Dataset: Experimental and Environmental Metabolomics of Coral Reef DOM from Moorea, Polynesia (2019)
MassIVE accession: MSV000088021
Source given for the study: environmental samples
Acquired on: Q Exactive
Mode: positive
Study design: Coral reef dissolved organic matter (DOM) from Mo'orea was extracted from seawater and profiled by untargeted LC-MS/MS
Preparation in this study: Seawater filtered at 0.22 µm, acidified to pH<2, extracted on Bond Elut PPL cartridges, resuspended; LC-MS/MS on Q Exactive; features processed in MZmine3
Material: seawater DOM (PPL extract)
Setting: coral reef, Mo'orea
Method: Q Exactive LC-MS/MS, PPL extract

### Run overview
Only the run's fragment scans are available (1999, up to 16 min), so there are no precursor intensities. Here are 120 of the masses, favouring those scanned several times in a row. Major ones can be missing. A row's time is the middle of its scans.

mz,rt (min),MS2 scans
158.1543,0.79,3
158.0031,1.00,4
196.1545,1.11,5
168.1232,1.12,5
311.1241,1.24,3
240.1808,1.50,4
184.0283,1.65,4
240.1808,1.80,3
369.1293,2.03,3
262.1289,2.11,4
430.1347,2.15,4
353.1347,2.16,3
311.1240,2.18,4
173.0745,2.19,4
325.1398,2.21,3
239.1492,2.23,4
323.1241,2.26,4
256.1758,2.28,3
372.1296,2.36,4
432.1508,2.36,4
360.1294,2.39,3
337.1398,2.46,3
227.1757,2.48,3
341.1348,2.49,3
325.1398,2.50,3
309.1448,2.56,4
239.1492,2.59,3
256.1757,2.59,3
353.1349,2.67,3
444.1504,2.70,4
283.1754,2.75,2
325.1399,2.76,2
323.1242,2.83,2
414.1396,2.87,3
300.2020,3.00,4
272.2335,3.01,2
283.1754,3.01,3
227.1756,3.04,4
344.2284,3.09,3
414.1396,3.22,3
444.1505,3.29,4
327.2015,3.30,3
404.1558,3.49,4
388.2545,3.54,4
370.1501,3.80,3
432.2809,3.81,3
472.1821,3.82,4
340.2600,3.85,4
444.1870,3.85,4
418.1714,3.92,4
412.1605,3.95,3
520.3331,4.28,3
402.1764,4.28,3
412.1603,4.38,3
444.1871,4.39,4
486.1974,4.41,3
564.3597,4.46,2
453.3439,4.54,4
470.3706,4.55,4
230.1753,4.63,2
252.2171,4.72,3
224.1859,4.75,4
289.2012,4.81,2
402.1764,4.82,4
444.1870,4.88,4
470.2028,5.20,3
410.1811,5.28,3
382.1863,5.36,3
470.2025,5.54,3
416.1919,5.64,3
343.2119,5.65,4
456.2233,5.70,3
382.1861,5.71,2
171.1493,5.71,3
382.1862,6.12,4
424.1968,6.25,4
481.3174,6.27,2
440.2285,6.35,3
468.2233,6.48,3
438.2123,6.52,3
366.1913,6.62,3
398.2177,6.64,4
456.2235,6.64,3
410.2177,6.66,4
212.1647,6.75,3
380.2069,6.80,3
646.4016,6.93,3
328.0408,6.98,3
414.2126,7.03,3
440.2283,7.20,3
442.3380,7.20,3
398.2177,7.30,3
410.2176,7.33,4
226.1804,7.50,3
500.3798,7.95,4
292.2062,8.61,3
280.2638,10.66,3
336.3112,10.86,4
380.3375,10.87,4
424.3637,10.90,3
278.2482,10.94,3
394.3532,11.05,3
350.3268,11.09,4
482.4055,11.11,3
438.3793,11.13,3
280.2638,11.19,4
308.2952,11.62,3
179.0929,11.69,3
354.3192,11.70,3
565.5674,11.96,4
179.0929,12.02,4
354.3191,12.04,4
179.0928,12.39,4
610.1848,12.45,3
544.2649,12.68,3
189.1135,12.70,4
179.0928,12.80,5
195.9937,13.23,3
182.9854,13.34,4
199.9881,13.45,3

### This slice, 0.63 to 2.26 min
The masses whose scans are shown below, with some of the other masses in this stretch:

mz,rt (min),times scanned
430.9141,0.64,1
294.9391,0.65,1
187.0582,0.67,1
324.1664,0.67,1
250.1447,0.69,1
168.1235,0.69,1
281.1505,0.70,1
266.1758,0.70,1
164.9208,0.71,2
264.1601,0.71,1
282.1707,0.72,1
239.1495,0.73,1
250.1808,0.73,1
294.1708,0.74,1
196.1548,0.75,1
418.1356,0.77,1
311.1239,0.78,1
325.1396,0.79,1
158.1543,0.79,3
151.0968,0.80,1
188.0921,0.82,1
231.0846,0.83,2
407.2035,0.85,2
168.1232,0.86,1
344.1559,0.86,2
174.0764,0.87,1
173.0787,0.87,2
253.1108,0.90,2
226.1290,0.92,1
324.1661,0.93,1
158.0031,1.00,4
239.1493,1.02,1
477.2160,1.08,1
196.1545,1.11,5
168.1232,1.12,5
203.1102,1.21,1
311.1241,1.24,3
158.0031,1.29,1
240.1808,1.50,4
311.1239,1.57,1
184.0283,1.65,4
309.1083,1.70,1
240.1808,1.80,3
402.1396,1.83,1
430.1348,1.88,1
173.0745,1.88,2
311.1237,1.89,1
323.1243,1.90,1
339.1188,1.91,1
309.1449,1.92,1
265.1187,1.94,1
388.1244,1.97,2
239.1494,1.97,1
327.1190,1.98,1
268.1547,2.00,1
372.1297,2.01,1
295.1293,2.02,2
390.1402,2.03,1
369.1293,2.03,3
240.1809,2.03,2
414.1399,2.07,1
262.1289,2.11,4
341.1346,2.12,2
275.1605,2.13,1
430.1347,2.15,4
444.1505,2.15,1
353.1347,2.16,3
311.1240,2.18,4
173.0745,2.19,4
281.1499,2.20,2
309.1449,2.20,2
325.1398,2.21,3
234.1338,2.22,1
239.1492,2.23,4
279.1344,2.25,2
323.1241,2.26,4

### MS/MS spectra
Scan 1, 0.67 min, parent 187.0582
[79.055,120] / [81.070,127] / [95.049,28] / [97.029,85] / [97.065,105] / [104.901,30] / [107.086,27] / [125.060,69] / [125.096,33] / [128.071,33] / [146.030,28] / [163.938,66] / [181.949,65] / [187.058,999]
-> Best ion formula, uncertain: C6H12NaO5+. A better scan would help confirm this.

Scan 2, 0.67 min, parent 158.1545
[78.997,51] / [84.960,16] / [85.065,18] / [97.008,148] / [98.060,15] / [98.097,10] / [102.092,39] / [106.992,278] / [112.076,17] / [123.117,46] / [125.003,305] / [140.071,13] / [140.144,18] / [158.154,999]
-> Composition C9H20NO+; not identified further. A better scan would help confirm this.

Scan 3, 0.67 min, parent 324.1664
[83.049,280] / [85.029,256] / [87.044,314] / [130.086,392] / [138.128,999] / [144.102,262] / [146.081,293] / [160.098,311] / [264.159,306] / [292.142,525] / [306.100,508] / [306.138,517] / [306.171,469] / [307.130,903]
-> Ion C13H26NO8+, likely [M+H]+ of C13H25NO8; structure open. A better scan would help confirm this.
Fragment ions: 83.049 C5H7O+ | 85.029 C4H5O2+ | 87.044 C4H7O2+ | 130.086 C6H12NO2+ | 138.128 C9H16N+ | 144.102 C7H14NO2+ | 146.081 C6H12NO3+ | 160.098 C7H14NO3+

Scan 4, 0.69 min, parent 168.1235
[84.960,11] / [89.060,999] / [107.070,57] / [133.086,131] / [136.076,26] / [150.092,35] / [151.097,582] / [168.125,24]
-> Likely Triethylene glycol, OCCOCCOCCO (C6H14O4, [M+NH4]+). Likely class: Organooxygen compounds.
Possible structures for C6H14O4 [M+NH4]+ (probability): Triethylene glycol, OCCOCCOCCO (81%) | other (19%)
Fragment ions: 89.060 C4H9O2+ (*CCOCCO) | 107.070 C4H11O3+ (*OCCOCCO) | 133.086 C6H13O3+ (loss of H2O + NH3) | 151.097 C6H15O4+ (loss of NH3) | 168.125 C6H18NO4+ precursor

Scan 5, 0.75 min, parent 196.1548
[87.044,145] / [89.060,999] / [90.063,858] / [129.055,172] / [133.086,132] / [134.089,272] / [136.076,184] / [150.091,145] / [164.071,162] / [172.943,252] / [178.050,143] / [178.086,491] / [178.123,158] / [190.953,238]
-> Best ion formula, uncertain: C8H22NO4+.

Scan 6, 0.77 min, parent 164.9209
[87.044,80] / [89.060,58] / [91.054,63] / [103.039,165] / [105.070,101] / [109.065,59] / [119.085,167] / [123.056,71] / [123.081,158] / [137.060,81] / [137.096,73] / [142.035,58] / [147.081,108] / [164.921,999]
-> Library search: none. No confident formula.

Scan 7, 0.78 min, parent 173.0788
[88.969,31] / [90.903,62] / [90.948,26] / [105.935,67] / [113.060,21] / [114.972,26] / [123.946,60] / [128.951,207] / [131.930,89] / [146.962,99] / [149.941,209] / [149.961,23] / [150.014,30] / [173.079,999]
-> Likely inorganic or metal-containing ion. A better scan would help confirm this.

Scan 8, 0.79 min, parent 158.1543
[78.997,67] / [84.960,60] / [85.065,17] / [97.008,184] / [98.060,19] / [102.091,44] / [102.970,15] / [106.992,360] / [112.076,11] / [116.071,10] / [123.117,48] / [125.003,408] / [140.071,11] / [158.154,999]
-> Composition C9H20NO+; not identified further. A better scan would help confirm this.

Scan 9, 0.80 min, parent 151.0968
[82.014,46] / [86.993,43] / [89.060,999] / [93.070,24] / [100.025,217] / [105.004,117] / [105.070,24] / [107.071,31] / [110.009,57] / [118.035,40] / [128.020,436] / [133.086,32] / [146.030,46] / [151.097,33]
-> Likely Triethylene glycol, OCCOCCOCCO (C6H14O4, [M+H]+).
Possible structures for C6H14O4 [M+H]+ (probability): Triethylene glycol, OCCOCCOCCO (80%) | other (20%)
Fragment ions: 89.060 C4H9O2+ (*CCOCCO) | 151.097 C6H15O4+ precursor

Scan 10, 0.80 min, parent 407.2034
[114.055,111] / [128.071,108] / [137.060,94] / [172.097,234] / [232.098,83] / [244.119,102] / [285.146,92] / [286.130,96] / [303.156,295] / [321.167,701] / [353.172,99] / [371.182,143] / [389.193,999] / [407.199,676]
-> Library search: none. Tentative formulas, best first: C17H31N2O9+, score 0.50; C18H35N2O4S2+, score 0.29. Precursor loses H2O to 389.193, 2 H2O to 371.182. By mass alone: 172.097 C8H14NO3+, 137.060 C8H9O2+, 128.071 C6H10NO2+, 114.055 C5H8NO2+.

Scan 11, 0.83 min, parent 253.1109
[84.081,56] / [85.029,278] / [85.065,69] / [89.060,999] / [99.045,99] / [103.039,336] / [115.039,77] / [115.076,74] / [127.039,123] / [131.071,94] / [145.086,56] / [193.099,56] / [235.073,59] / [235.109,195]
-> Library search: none. Tentative formulas, best first: C10H21O5S+, score 0.09. By mass alone: 145.086 C7H13O3+, 131.071 C6H11O3+, 103.039 C4H7O3+, 89.060 C4H9O2+, 85.065 C5H9O+, 84.081 C5H10N+. Commonly read as 89.060 (polyethylene glycol unit), though other structures fit.

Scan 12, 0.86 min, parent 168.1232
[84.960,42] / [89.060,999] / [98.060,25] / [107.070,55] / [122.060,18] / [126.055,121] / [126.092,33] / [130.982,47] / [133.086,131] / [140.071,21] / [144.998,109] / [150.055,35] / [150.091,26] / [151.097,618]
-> Elutes with scan 9, and together they fit one molecule, C6H14O4, as [M+H]+ there and [M+NH4]+ here. Likely Triethylene glycol, OCCOCCOCCO (C6H14O4, [M+NH4]+). Likely class: Organooxygen compounds.
Possible structures for C6H14O4 [M+NH4]+ (probability): Triethylene glycol, OCCOCCOCCO (79%) | other (21%)
Fragment ions: 89.060 C4H9O2+ (*CCOCCO) | 107.070 C4H11O3+ (*OCCOCCO) | 133.086 C6H13O3+ (loss of H2O + NH3) | 151.097 C6H15O4+ (loss of NH3)

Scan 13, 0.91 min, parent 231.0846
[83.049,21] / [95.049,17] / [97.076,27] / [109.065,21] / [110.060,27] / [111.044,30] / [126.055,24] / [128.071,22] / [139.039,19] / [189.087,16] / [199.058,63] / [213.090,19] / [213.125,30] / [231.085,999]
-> Ion C8H16NaO6+, likely [M+Na]+ of C8H16O6; structure open.

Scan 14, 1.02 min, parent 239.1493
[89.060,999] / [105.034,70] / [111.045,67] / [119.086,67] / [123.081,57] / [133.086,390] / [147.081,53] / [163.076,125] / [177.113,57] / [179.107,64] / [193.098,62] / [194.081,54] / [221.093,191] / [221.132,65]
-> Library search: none. Tentative formulas, best first: C10H23O6+, score 0.54. The first would be C10H22O6 as [M+H]+. Assuming C10H23O6+: fragment formulas: 177.113 C8H17O4+, 133.086 C6H13O3+, 123.081 C8H11O+, 119.086 C9H11+, 111.045 C6H7O2+, 105.034 C7H5O+, 89.060 C4H9O2+.

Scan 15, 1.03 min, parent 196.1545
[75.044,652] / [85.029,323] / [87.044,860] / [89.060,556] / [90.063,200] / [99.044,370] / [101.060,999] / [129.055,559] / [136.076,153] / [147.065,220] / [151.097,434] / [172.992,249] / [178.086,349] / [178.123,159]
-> Ion C8H22NO4+, likely [M+NH4]+ of C8H18O4; structure open.
Fragment ions: 75.044 C3H7O2+ | 85.029 C4H5O2+ | 87.044 C4H7O2+ | 89.060 C4H9O2+ | 99.044 C5H7O2+ | 101.060 C5H9O2+ | 151.097 C6H15O4+ (loss of C2H7N)

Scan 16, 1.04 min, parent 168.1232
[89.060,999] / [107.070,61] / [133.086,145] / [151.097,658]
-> Likely Triethylene glycol, OCCOCCOCCO (C6H14O4, [M+NH4]+). Likely class: Organooxygen compounds.
Possible structures for C6H14O4 [M+NH4]+ (probability): Triethylene glycol, OCCOCCOCCO (81%) | other (19%)
Fragment ions: 89.060 C4H9O2+ (*CCOCCO) | 107.070 C4H11O3+ (*OCCOCCO) | 133.086 C6H13O3+ (loss of H2O + NH3) | 151.097 C6H15O4+ (loss of NH3)

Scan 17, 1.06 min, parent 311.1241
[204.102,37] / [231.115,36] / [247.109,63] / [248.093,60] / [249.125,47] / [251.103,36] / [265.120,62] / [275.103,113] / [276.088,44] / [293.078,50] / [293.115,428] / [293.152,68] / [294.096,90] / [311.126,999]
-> Ion C14H19N2O6+, likely [M+H]+ of C14H18N2O6; structure open.

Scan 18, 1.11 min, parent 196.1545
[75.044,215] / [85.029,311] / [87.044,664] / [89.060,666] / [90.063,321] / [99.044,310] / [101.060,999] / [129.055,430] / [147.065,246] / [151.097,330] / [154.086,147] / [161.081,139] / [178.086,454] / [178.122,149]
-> Ion C8H22NO4+, likely [M+NH4]+ of C8H18O4; structure open.
Fragment ions: 75.044 C3H7O2+ | 85.029 C4H5O2+ | 87.044 C4H7O2+ | 89.060 C4H9O2+ | 99.044 C5H7O2+ | 101.060 C5H9O2+ | 151.097 C6H15O4+ (loss of C2H7N)

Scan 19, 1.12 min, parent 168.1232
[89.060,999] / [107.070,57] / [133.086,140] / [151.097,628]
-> Likely Triethylene glycol, OCCOCCOCCO (C6H14O4, [M+NH4]+). Likely class: Organooxygen compounds.
Possible structures for C6H14O4 [M+NH4]+ (probability): Triethylene glycol, OCCOCCOCCO (81%) | other (19%)
Fragment ions: 89.060 C4H9O2+ (*CCOCCO) | 107.070 C4H11O3+ (*OCCOCCO) | 133.086 C6H13O3+ (loss of H2O + NH3) | 151.097 C6H15O4+ (loss of NH3)

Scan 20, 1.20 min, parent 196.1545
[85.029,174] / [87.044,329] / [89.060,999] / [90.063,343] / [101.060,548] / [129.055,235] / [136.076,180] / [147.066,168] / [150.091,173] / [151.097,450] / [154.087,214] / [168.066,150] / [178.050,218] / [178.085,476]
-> Best ion formula, uncertain: C8H22NO4+.

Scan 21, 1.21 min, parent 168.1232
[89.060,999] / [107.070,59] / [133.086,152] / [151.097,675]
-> Likely Triethylene glycol, OCCOCCOCCO (C6H14O4, [M+NH4]+). Likely class: Organooxygen compounds.
Possible structures for C6H14O4 [M+NH4]+ (probability): Triethylene glycol, OCCOCCOCCO (81%) | other (19%)
Fragment ions: 89.060 C4H9O2+ (*CCOCCO) | 107.070 C4H11O3+ (*OCCOCCO) | 133.086 C6H13O3+ (loss of H2O + NH3) | 151.097 C6H15O4+ (loss of NH3)

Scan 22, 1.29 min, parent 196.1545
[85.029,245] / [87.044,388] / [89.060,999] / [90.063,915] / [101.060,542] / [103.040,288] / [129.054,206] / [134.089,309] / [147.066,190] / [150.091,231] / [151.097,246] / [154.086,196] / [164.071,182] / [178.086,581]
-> Best ion formula, uncertain: C8H22NO4+.

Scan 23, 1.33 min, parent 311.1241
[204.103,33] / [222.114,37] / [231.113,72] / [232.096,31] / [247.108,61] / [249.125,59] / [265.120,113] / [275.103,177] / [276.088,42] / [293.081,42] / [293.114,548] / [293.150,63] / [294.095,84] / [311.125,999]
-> Ion C14H19N2O6+, likely [M+H]+ of C14H18N2O6; structure open.
Fragment ions: 204.103 C12H14NO2+ | 222.114 C12H16NO3+ (loss of C2H3NO3) | 231.113 C13H15N2O2+ (loss of CH4O4) | 232.096 C13H14NO3+ (loss of CH5NO3) | 247.108 C13H15N2O3+ (loss of CH2O2 + H2O) | 249.125 C13H17N2O3+ (loss of CH2O3) | 275.103 C14H15N2O4+ (loss of 2 H2O) | 293.114 C14H17N2O5+ (loss of H2O) | 311.125 C14H19N2O6+ precursor

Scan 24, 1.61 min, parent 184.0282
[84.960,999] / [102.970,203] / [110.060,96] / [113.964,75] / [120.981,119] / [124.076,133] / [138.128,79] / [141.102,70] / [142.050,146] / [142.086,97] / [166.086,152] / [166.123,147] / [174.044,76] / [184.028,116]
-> Likely inorganic or metal-containing ion. A better scan would help confirm this.

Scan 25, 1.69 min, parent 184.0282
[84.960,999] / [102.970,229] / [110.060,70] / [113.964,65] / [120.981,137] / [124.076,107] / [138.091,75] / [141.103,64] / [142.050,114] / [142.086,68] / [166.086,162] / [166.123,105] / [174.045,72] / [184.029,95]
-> Likely inorganic or metal-containing ion. A better scan would help confirm this.

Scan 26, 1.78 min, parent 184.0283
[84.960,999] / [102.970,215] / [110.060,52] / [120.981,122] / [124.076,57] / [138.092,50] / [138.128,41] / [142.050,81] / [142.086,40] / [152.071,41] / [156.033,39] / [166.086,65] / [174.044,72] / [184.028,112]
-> Likely inorganic or metal-containing ion. A better scan would help confirm this.

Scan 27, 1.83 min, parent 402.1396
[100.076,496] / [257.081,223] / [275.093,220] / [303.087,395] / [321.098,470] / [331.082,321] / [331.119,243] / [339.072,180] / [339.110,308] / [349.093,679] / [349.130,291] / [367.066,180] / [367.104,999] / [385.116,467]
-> Composition C17H24NO10+; not identified further.
Fragment ions: 257.081 C15H13O4+ | 303.087 C16H15O6+ | 321.098 C16H17O7+ | 331.082 C17H15O7+ | 339.072 C15H15O9+ | 349.093 C17H17O8+ (loss of 2 H2O + NH3)

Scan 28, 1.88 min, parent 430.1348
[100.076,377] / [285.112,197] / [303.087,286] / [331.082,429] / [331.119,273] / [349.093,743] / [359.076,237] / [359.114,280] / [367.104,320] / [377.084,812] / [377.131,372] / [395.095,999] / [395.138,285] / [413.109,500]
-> Composition C18H24NO11+; not identified further.
Fragment ions: 285.112 C17H17O4+ | 303.087 C16H15O6+ | 331.082 C17H15O7+ | 349.093 C17H17O8+ | 359.076 C18H15O8+ | 367.104 C17H19O9+ (loss of CH5NO2) | 377.131 C15H23NO10+• | 413.109 C18H21O11+ (loss of NH3)

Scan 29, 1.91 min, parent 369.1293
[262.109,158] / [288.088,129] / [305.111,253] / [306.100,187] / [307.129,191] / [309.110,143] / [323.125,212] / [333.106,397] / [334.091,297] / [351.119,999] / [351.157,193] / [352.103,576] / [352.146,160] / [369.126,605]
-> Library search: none. No confident formula. Precursor loses NH3 to 352.103, H2O to 351.119, CH2O2 to 323.125.

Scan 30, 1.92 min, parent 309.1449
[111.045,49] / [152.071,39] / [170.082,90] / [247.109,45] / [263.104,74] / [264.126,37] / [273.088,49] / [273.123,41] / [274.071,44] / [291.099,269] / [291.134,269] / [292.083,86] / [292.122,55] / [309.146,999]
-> Best ion formula, uncertain: C15H21N2O5+.
Fragment ions: 111.045 C6H7O2+ | 152.071 C8H10NO2+ | 170.082 C8H12NO3+ | 247.109 C13H15N2O3+ (loss of C2H6O2) | 263.104 C13H15N2O4+ (loss of C2H6O) | 273.123 C15H17N2O3+ (loss of 2 H2O) | 291.134 C15H19N2O4+ (loss of H2O) | 309.146 C15H21N2O5+ precursor

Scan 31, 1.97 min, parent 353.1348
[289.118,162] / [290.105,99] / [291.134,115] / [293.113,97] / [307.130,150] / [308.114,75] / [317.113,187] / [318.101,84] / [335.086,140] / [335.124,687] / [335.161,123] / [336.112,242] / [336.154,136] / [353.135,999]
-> Best ion formula, uncertain: C16H21N2O7+.
Fragment ions: 289.118 C15H17N2O4+ (loss of CH2O2 + H2O) | 291.134 C15H19N2O4+ (loss of CH2O3) | 307.130 C15H19N2O5+ (loss of CH2O2) | 317.113 C16H17N2O5+ (loss of 2 H2O) | 335.124 C16H19N2O6+ (loss of H2O) | 353.135 C16H21N2O7+ precursor

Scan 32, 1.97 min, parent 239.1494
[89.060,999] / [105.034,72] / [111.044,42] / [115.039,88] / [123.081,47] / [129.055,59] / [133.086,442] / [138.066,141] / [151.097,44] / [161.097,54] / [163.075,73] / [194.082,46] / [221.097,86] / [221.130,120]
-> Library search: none. Tentative formulas, best first: C10H23O6+, score 0.63. The first would be C10H22O6 as [M+H]+. Assuming C10H23O6+: assigned product ions: 151.097 C6H15O4+, 133.086 C6H13O3+, 129.055 C6H9O3+, 123.081 C8H11O+, 115.039 C5H7O3+, 111.044 C6H7O2+, 105.034 C7H5O+, 89.060 C4H9O2+.

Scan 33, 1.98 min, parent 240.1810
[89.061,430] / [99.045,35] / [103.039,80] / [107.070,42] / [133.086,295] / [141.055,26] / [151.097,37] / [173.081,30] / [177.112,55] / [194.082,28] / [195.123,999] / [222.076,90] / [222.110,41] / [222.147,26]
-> Ion C10H26NO5+, likely [M+NH4]+ of C10H22O5; structure open. A better scan would help confirm this.
Fragment ions: 103.039 C4H7O3+ | 107.070 C4H11O3+ | 177.112 C8H17O4+ | 195.123 C8H19O5+ (loss of C2H7N)

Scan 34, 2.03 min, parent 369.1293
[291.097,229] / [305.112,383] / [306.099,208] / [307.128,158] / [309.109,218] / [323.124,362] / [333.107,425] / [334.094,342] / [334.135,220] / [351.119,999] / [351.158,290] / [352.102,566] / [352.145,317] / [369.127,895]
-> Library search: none. No confident formula. Precursor loses NH3 to 352.102, H2O to 351.119, 2 H2O to 333.107, CH2O2 + H2O to 305.112.

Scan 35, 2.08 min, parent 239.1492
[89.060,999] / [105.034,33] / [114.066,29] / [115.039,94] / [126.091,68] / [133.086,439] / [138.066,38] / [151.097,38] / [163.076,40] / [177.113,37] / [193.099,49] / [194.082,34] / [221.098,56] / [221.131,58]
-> [M+H]+ of C10H22O6; a weak lead is pentaethylene glycol, OCCOCCOCCOCCOCCO or something close to it. A better scan would help confirm this.
Possible structures for C10H22O6 [M+H]+ (probability): pentaethylene glycol, OCCOCCOCCOCCOCCO (39%) | other (61%)
Fragment ions: 89.060 C4H9O2+ | 115.039 C5H7O3+ | 133.086 C6H13O3+

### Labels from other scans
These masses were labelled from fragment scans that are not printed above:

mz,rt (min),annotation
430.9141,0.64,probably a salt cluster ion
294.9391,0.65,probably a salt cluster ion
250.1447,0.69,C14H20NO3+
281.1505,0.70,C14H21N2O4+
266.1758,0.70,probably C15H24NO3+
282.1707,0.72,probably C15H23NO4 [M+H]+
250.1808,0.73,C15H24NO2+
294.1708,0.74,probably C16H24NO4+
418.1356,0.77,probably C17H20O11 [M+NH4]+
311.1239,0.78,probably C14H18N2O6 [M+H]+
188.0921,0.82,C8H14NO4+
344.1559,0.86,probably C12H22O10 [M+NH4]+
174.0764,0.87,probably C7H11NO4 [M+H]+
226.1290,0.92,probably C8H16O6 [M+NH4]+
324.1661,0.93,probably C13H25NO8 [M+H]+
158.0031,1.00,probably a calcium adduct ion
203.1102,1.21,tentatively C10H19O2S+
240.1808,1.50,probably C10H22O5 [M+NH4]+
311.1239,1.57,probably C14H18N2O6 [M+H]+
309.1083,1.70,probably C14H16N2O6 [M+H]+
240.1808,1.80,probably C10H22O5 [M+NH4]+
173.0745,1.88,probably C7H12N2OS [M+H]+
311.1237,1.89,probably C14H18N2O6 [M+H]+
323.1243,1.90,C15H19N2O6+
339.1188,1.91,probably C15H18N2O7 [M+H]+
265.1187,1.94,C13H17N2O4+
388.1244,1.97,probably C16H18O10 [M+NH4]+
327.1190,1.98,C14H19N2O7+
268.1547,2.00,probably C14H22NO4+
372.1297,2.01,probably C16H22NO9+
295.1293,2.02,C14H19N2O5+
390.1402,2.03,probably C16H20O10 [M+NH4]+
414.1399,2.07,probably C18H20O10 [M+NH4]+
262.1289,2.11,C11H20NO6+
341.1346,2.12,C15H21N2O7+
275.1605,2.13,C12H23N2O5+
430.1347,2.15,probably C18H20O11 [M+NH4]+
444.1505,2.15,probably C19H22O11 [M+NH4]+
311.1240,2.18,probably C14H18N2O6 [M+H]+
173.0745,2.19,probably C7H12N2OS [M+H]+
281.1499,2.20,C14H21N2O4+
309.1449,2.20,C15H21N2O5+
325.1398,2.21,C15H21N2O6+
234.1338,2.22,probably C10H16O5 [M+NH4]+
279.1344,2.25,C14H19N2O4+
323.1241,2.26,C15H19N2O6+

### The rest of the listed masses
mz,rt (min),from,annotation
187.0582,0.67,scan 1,tentatively C6H12NaO5+
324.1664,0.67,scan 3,probably C13H25NO8 [M+H]+
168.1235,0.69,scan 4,"likely Triethylene glycol, C6H14O4 [M+NH4]+, usually a lab contaminant"
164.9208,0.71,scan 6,unknown
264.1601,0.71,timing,probably [M+H-H2O]+ of the molecule that gives 282.1707 (C15H23NO4)
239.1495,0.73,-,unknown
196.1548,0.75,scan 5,tentatively C8H22NO4+
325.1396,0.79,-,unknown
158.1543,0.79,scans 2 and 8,probably C9H20NO+
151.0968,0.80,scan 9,"likely Triethylene glycol, C6H14O4 [M+H]+, usually a lab contaminant"
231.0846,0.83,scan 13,probably C8H16O6 [M+Na]+
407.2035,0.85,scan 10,unknown
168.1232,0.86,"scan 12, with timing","probably [M+NH4]+ of the molecule that gives 151.0968 (likely Triethylene glycol), usually a lab contaminant"
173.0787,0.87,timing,"probably [M+Na]+ of the molecule that gives 151.0968 (likely Triethylene glycol), usually a lab contaminant"
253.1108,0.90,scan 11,unknown
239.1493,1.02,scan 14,unknown
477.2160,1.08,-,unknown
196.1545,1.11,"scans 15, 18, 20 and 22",probably C8H18O4 [M+NH4]+
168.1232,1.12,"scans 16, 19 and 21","likely Triethylene glycol, C6H14O4 [M+NH4]+, usually a lab contaminant"
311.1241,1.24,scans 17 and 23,probably C14H18N2O6 [M+H]+
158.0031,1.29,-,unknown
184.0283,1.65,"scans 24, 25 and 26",probably an inorganic or metal-containing ion
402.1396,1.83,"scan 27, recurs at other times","C17H24NO10+ (perhaps background, or a peak's tail)"
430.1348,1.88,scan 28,C18H24NO11+
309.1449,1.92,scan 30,tentatively C15H21N2O5+
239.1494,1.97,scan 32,unknown
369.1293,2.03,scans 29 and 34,unknown
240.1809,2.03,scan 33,probably C10H22O5 [M+NH4]+
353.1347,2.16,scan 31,tentatively C16H21N2O7+
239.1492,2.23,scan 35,"tentatively pentaethylene glycol or an isomer, C10H22O6 [M+H]+, usually a lab contaminant"

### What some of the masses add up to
- At 0.72 min, 2 masses probably come from one molecule, C15H23NO4: 282.1707 [M+H]+ and 264.1601 [M+H-H2O]+.
- At 0.80 min, 3 masses probably come from one molecule, likely Triethylene glycol (C6H14O4), usually a lab contaminant: 151.0968 [M+H]+, 173.0787 [M+Na]+ and 168.1232 [M+NH4]+.